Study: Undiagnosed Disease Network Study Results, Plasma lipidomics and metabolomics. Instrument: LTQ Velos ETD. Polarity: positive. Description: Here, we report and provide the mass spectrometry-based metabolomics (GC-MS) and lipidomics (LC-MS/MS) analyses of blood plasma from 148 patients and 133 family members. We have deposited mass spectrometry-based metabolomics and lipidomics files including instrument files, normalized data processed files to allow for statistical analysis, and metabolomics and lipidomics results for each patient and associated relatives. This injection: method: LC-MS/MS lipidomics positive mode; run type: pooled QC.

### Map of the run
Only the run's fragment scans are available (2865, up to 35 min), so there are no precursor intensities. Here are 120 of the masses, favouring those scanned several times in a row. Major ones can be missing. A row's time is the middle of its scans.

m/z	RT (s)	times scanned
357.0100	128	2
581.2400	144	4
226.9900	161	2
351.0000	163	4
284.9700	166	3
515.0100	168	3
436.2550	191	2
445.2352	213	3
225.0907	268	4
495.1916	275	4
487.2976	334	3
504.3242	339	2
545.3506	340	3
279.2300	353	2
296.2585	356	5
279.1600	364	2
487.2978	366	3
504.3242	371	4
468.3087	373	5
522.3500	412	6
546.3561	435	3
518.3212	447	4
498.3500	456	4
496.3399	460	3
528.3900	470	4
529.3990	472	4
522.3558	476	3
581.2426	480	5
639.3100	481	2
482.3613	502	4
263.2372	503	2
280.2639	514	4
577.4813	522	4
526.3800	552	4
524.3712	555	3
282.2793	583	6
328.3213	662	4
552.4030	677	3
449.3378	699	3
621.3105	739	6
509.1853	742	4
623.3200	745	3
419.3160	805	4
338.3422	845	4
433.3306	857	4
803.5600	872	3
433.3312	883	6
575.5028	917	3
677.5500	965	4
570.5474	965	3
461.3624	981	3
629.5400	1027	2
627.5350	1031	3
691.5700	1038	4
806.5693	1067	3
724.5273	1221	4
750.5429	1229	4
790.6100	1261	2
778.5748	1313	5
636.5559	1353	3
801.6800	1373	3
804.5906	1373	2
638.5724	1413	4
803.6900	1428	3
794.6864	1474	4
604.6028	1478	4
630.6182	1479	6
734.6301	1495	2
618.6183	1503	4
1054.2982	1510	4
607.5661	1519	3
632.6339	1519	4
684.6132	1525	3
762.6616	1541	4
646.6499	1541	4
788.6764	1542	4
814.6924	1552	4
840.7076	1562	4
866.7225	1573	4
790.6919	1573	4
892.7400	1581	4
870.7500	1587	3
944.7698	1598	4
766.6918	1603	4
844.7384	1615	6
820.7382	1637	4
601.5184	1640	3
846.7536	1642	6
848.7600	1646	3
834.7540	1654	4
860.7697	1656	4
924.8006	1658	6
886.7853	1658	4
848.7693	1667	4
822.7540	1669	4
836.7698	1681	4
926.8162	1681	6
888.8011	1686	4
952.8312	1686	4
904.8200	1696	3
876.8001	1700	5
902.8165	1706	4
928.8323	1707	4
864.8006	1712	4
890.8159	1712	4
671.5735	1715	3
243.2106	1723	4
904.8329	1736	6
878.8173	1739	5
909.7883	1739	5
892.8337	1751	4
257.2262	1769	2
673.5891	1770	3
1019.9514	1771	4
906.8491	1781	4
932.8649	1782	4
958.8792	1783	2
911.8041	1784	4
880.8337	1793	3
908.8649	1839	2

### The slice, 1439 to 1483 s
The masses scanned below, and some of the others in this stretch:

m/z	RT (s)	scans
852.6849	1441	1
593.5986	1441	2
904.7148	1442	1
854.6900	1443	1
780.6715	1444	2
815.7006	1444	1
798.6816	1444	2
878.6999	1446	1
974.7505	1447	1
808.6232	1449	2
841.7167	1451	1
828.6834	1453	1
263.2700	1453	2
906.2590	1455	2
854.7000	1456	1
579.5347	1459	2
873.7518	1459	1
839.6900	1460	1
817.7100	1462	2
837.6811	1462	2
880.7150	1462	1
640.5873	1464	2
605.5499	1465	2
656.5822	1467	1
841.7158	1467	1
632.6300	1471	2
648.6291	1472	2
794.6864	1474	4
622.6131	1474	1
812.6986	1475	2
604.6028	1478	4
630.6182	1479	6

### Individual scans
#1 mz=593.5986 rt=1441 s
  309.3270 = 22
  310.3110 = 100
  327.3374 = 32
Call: Likely CCCCCCCCCCCCCCCCCC(=O)NCCNC(=O)CCCCCCCCCCCCCCCCC or a close isomer (C38H76N2O2, [M+H]+).
Assigned peaks:
309.3270 = C20H41N2+
310.3110 = C20H40NO+
327.3374 = C20H43N2O+

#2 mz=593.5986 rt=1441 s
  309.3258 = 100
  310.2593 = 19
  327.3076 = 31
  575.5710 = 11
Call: Tentative composition C38H77N2O2+. This scan alone may not settle the call.
Candidates for C38H76N2O2 [M+H]+, with the chance of each:
CCCCCCCCCCCCCCCCCC(=O)NCCNC(=O)CCCCCCCCCCCCCCCCC: 0.33
none of these: 0.67
Assigned peaks:
309.3258 = C20H41N2+

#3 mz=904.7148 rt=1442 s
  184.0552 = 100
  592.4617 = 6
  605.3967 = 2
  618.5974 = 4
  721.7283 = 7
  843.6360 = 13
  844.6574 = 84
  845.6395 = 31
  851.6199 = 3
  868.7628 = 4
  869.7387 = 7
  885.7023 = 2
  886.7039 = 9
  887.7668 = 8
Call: Tentative composition C54H99NO7P+. This scan alone may not settle the call.
Assigned peaks:
844.6574 = C51H91NO6P+ (C3H8O lost)
845.6395 = C51H90O7P+ (C3H9N lost)
886.7039 = C54H97NO6P+ (H2O lost)

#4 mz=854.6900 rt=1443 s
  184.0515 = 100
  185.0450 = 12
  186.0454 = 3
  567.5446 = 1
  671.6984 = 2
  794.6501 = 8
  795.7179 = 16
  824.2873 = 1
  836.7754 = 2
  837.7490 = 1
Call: A weak lead: PC O-42:4, C50H94NO7P, [M+H]+. What was isolated is the M+2 isotope of that ion.

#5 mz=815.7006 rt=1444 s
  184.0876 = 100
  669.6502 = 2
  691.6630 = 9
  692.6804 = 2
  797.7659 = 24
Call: Probably SM 42:1;O2, C47H95N2O6P, as [M+H]+.
Assigned peaks:
184.0876 = C13H12O+•

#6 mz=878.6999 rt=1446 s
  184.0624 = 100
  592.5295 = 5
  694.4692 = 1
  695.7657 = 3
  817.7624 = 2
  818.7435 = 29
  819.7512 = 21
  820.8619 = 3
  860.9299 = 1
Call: Tentative composition C52H97NO7P+. This scan alone may not settle the call. Some main peaks are unassigned, so the spectrum may be mixed.

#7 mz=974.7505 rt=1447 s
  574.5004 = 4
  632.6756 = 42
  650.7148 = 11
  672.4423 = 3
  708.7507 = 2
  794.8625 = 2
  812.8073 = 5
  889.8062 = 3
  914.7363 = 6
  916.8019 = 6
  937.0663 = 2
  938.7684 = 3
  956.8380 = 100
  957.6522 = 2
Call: Tentative composition C54H104NO13+. This scan alone may not settle the call. Some main peaks are unassigned, so the spectrum may be mixed.

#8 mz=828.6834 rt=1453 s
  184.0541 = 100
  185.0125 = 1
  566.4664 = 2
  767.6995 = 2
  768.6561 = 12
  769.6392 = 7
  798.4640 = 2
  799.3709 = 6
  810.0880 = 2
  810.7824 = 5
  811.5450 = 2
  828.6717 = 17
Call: Tentative composition C48H95NO7P+. This scan alone may not settle the call. Some main peaks are unassigned, so the spectrum may be mixed.

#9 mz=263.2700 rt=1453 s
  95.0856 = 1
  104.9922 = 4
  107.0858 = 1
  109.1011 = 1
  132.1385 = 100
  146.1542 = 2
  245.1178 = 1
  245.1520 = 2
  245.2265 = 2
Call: Tentative composition C14H35N2O2+.
Assigned peaks:
132.1385 = C7H18NO+

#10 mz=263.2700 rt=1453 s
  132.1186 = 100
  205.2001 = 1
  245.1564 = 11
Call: Tentative composition C14H35N2O2+. This scan alone may not settle the call. Some main peaks are unassigned, so the spectrum may be mixed.

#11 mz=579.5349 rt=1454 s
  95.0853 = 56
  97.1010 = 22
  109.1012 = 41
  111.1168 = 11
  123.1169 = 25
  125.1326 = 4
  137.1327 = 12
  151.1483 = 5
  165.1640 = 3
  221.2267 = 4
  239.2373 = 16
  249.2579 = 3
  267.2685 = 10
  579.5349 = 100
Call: Tentative composition C37H71O4+.
Assigned peaks:
95.0853 = C7H11+
97.1010 = C7H13+
109.1012 = C8H13+
111.1168 = C8H15+
123.1169 = C9H15+
125.1326 = C9H17+
137.1327 = C10H17+
151.1483 = C11H19+
165.1640 = C12H21+
221.2267 = C16H29+
239.2373 = C16H31O+
249.2579 = C18H33+
267.2685 = C18H35O+
579.5349 = C37H71O4+ precursor

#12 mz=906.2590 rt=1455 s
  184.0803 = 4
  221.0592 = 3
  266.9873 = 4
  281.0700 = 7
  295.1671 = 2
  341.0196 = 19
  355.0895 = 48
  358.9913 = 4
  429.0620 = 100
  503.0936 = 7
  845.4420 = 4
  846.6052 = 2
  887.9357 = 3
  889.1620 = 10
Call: Reads as siloxane background ion. This scan alone may not settle the call.

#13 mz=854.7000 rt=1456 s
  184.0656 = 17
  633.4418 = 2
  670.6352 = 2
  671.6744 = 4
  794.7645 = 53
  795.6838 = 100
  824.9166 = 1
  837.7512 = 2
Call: Tentative composition C50H97NO7P+. This scan alone may not settle the call.

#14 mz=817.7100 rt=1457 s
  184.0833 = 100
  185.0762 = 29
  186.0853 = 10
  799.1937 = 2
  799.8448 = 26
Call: A weak lead: SM 42:0;O2, C47H97N2O6P, [M+H]+. This scan alone may not settle the call.
Assigned peaks:
184.0833 = C8H12N2O3+•

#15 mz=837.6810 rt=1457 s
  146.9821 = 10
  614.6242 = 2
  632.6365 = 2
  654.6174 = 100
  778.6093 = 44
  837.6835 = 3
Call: Probably SM 42:1;O2, C47H95N2O6P, as [M+Na]+.
Assigned peaks:
146.9821 = C2H5NaO4P+
778.6093 = C44H86NNaO6P+ (C3H9N lost)
837.6835 = C47H95N2NaO6P+ precursor

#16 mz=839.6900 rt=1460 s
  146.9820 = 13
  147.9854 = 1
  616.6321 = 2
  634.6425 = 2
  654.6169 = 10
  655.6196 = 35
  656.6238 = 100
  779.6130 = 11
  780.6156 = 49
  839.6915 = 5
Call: Appears at about the same time as scan 14, and the two masses fit one molecule, C47H97N2O6P, as [M+H]+ there and [M+Na]+ here. From this scan alone: Tentative composition C47H95N2NaO6P+. What was isolated is the M+2 isotope of that ion.

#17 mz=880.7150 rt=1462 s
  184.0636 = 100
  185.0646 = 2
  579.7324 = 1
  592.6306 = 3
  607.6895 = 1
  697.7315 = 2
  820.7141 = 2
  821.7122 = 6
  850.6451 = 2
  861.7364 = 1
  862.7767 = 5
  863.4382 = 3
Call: Tentative composition C52H99NO7P+. This scan alone may not settle the call.

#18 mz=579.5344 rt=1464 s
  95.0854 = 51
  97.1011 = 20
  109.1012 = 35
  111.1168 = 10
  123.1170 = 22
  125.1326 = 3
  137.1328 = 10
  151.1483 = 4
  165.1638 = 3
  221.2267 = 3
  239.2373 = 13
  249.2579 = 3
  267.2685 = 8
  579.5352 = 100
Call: Tentative composition C37H71O4+.
Assigned peaks:
95.0854 = C7H11+
97.1011 = C7H13+
109.1012 = C8H13+
111.1168 = C8H15+
123.1170 = C9H15+
125.1326 = C9H17+
137.1328 = C10H17+
151.1483 = C11H19+
165.1638 = C12H21+
221.2267 = C16H29+
239.2373 = C16H31O+
249.2579 = C18H33+
267.2685 = C18H35O+
579.5352 = C37H71O4+ precursor

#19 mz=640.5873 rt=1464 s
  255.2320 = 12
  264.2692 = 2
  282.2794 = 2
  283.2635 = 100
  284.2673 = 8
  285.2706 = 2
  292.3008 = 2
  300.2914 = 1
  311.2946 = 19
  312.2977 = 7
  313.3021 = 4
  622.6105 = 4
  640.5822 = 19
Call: Tentative composition C39H78NO5+.
Assigned peaks:
255.2320 = C16H31O2+
283.2635 = C18H35O2+
311.2946 = C20H39O2+
640.5822 = C39H78NO5+ precursor

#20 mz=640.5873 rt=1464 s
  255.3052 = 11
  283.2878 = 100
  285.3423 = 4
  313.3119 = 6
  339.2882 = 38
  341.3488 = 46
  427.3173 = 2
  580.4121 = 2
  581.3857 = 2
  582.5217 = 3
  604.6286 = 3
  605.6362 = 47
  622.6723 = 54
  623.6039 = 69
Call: Tentative composition C39H78NO5+.

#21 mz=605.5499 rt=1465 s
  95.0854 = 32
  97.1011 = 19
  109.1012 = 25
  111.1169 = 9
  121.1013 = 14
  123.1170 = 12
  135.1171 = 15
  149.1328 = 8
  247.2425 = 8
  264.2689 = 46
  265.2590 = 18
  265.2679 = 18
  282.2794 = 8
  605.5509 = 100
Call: Tentative composition C39H73O4+. This scan alone may not settle the call.
Assigned peaks:
95.0854 = C7H11+
97.1011 = C7H13+
109.1012 = C8H13+
111.1169 = C8H15+
121.1013 = C9H13+
123.1170 = C9H15+
135.1171 = C10H15+
149.1328 = C11H17+
247.2425 = C18H31+
605.5509 = C39H73O4+ precursor

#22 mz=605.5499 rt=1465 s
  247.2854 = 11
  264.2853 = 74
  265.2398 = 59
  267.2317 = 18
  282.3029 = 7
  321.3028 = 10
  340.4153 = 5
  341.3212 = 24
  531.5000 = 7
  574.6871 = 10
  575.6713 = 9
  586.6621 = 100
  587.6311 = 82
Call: Tentative composition C39H73O4+. This scan alone may not settle the call.

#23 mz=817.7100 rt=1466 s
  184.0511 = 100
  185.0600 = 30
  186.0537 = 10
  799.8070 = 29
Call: Tentative composition C47H98N2O6P+. This scan alone may not settle the call.

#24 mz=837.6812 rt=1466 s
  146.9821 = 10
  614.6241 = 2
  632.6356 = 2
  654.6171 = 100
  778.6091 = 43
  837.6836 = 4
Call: Probably SM 42:1;O2, C47H95N2O6P, as [M+Na]+.
Assigned peaks:
146.9821 = C2H5NaO4P+
778.6091 = C44H86NNaO6P+ (C3H9N lost)
837.6836 = C47H95N2NaO6P+ precursor

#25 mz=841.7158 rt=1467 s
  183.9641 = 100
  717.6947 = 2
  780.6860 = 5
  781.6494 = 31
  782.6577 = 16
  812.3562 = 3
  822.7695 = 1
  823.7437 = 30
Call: Composition C49H98N2O6P+; not identified further. This scan alone may not settle the call. Some main peaks are unassigned, so the spectrum may be mixed.

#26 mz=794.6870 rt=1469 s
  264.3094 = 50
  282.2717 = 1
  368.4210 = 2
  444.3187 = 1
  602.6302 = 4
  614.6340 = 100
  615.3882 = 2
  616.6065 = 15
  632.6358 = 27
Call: Likely formula C48H93NO8 ([M+H-H2O]+, ion C48H92NO7+). This scan alone may not settle the call.
Assigned peaks:
616.6065 = C41H78NO2+
632.6358 = C42H82NO2+

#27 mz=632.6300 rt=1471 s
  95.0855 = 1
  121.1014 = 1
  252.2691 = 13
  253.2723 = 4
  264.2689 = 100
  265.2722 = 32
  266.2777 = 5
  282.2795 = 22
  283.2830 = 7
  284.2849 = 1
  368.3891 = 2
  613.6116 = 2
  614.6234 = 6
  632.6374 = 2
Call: Probably Cer 42:1;O2, C42H83NO3, as [M+H-H2O]+.
Assigned peaks:
252.2691 = C17H34N+
264.2689 = C18H34N+
282.2795 = C18H36NO+
614.6234 = C42H80NO+ (H2O lost)
632.6374 = C42H82NO2+ precursor

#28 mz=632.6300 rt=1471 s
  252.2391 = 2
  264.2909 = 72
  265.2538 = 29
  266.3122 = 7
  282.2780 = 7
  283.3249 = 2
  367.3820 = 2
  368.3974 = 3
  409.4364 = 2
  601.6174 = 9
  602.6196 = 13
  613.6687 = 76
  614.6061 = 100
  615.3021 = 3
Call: Composition C42H82NO2+; not identified further. This scan alone may not settle the call. Some main peaks are unassigned, so the spectrum may be mixed.

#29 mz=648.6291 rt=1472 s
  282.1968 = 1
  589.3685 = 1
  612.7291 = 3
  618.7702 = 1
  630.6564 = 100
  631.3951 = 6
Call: Composition C42H82NO3+; not identified further. This scan alone may not settle the call. Some main peaks are unassigned, so the spectrum may be mixed.

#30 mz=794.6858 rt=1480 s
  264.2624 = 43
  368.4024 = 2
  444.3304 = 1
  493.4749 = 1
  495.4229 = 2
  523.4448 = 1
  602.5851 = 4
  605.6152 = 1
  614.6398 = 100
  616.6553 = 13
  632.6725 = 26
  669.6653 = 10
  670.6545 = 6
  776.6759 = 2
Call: Composition C48H92NO7+; not identified further. This scan alone may not settle the call.

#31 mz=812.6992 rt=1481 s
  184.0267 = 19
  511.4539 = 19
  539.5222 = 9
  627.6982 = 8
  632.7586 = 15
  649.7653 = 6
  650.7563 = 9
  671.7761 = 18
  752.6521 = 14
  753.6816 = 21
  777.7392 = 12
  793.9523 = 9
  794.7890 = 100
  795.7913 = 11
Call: Tentative composition C48H94NO8+. This scan alone may not settle the call.

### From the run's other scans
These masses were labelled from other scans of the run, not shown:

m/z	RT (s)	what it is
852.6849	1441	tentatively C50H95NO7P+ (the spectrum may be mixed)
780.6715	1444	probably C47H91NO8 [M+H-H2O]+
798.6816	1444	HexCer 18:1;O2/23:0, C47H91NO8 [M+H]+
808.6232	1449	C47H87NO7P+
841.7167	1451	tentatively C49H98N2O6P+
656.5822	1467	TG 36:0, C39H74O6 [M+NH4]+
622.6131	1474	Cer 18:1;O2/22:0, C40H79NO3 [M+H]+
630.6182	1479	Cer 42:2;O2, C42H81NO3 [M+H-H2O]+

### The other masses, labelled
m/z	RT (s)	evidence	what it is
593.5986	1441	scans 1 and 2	likely CCCCCCCCCCCCCCCCCC(=O)NCCNC(=O)CCCCCCCCCCCCCCCCC or an isomer, C38H76N2O2 [M+H]+, usually a lab contaminant
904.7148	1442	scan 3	tentatively C54H99NO7P+
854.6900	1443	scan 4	perhaps an isotope peak of C50H95NO7P+
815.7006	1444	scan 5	likely SM 42:1;O2, C47H95N2O6P [M+H]+
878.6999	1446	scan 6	tentatively C52H97NO7P+ (the spectrum may be mixed)
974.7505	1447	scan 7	tentatively C54H104NO13+ (the spectrum may be mixed)
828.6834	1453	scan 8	tentatively C48H95NO7P+ (the spectrum may be mixed)
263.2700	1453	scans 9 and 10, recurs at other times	tentatively C14H35N2O2+ (perhaps background, or a peak's tail)
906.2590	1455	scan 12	probably a siloxane background ion
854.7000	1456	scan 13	tentatively C50H97NO7P+
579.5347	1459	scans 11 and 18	tentatively C37H71O4+
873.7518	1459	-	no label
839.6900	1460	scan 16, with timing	probably [M+Na]+ of the molecule that gives 817.7100 (tentatively SM 42:0;O2)
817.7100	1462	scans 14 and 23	tentatively SM 42:0;O2, C47H97N2O6P [M+H]+
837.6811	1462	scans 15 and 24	likely SM 42:1;O2, C47H95N2O6P [M+Na]+
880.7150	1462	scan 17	tentatively C52H99NO7P+
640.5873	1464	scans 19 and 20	tentatively C39H78NO5+
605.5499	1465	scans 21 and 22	tentatively C39H73O4+
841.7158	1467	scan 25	probably C49H98N2O6P+ (the spectrum may be mixed)
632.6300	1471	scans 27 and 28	likely Cer 42:1;O2, C42H83NO3 [M+H-H2O]+
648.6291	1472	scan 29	probably C42H82NO3+ (the spectrum may be mixed)
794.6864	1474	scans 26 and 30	probably C48H93NO8 [M+H-H2O]+
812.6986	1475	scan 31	tentatively C48H94NO8+
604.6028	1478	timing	probably [M+H-H2O]+ of the molecule that gives 622.6131 (Cer 18:1;O2/22:0)

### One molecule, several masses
- At 1462 s, 2 masses probably come from one molecule, tentatively SM 42:0;O2 (C47H97N2O6P): 817.7100 [M+H]+ and 839.6900 [M+Na]+.
- At 1474 s, 2 masses probably come from one molecule, Cer 18:1;O2/22:0 (C40H79NO3): 622.6131 [M+H]+ and 604.6028 [M+H-H2O]+.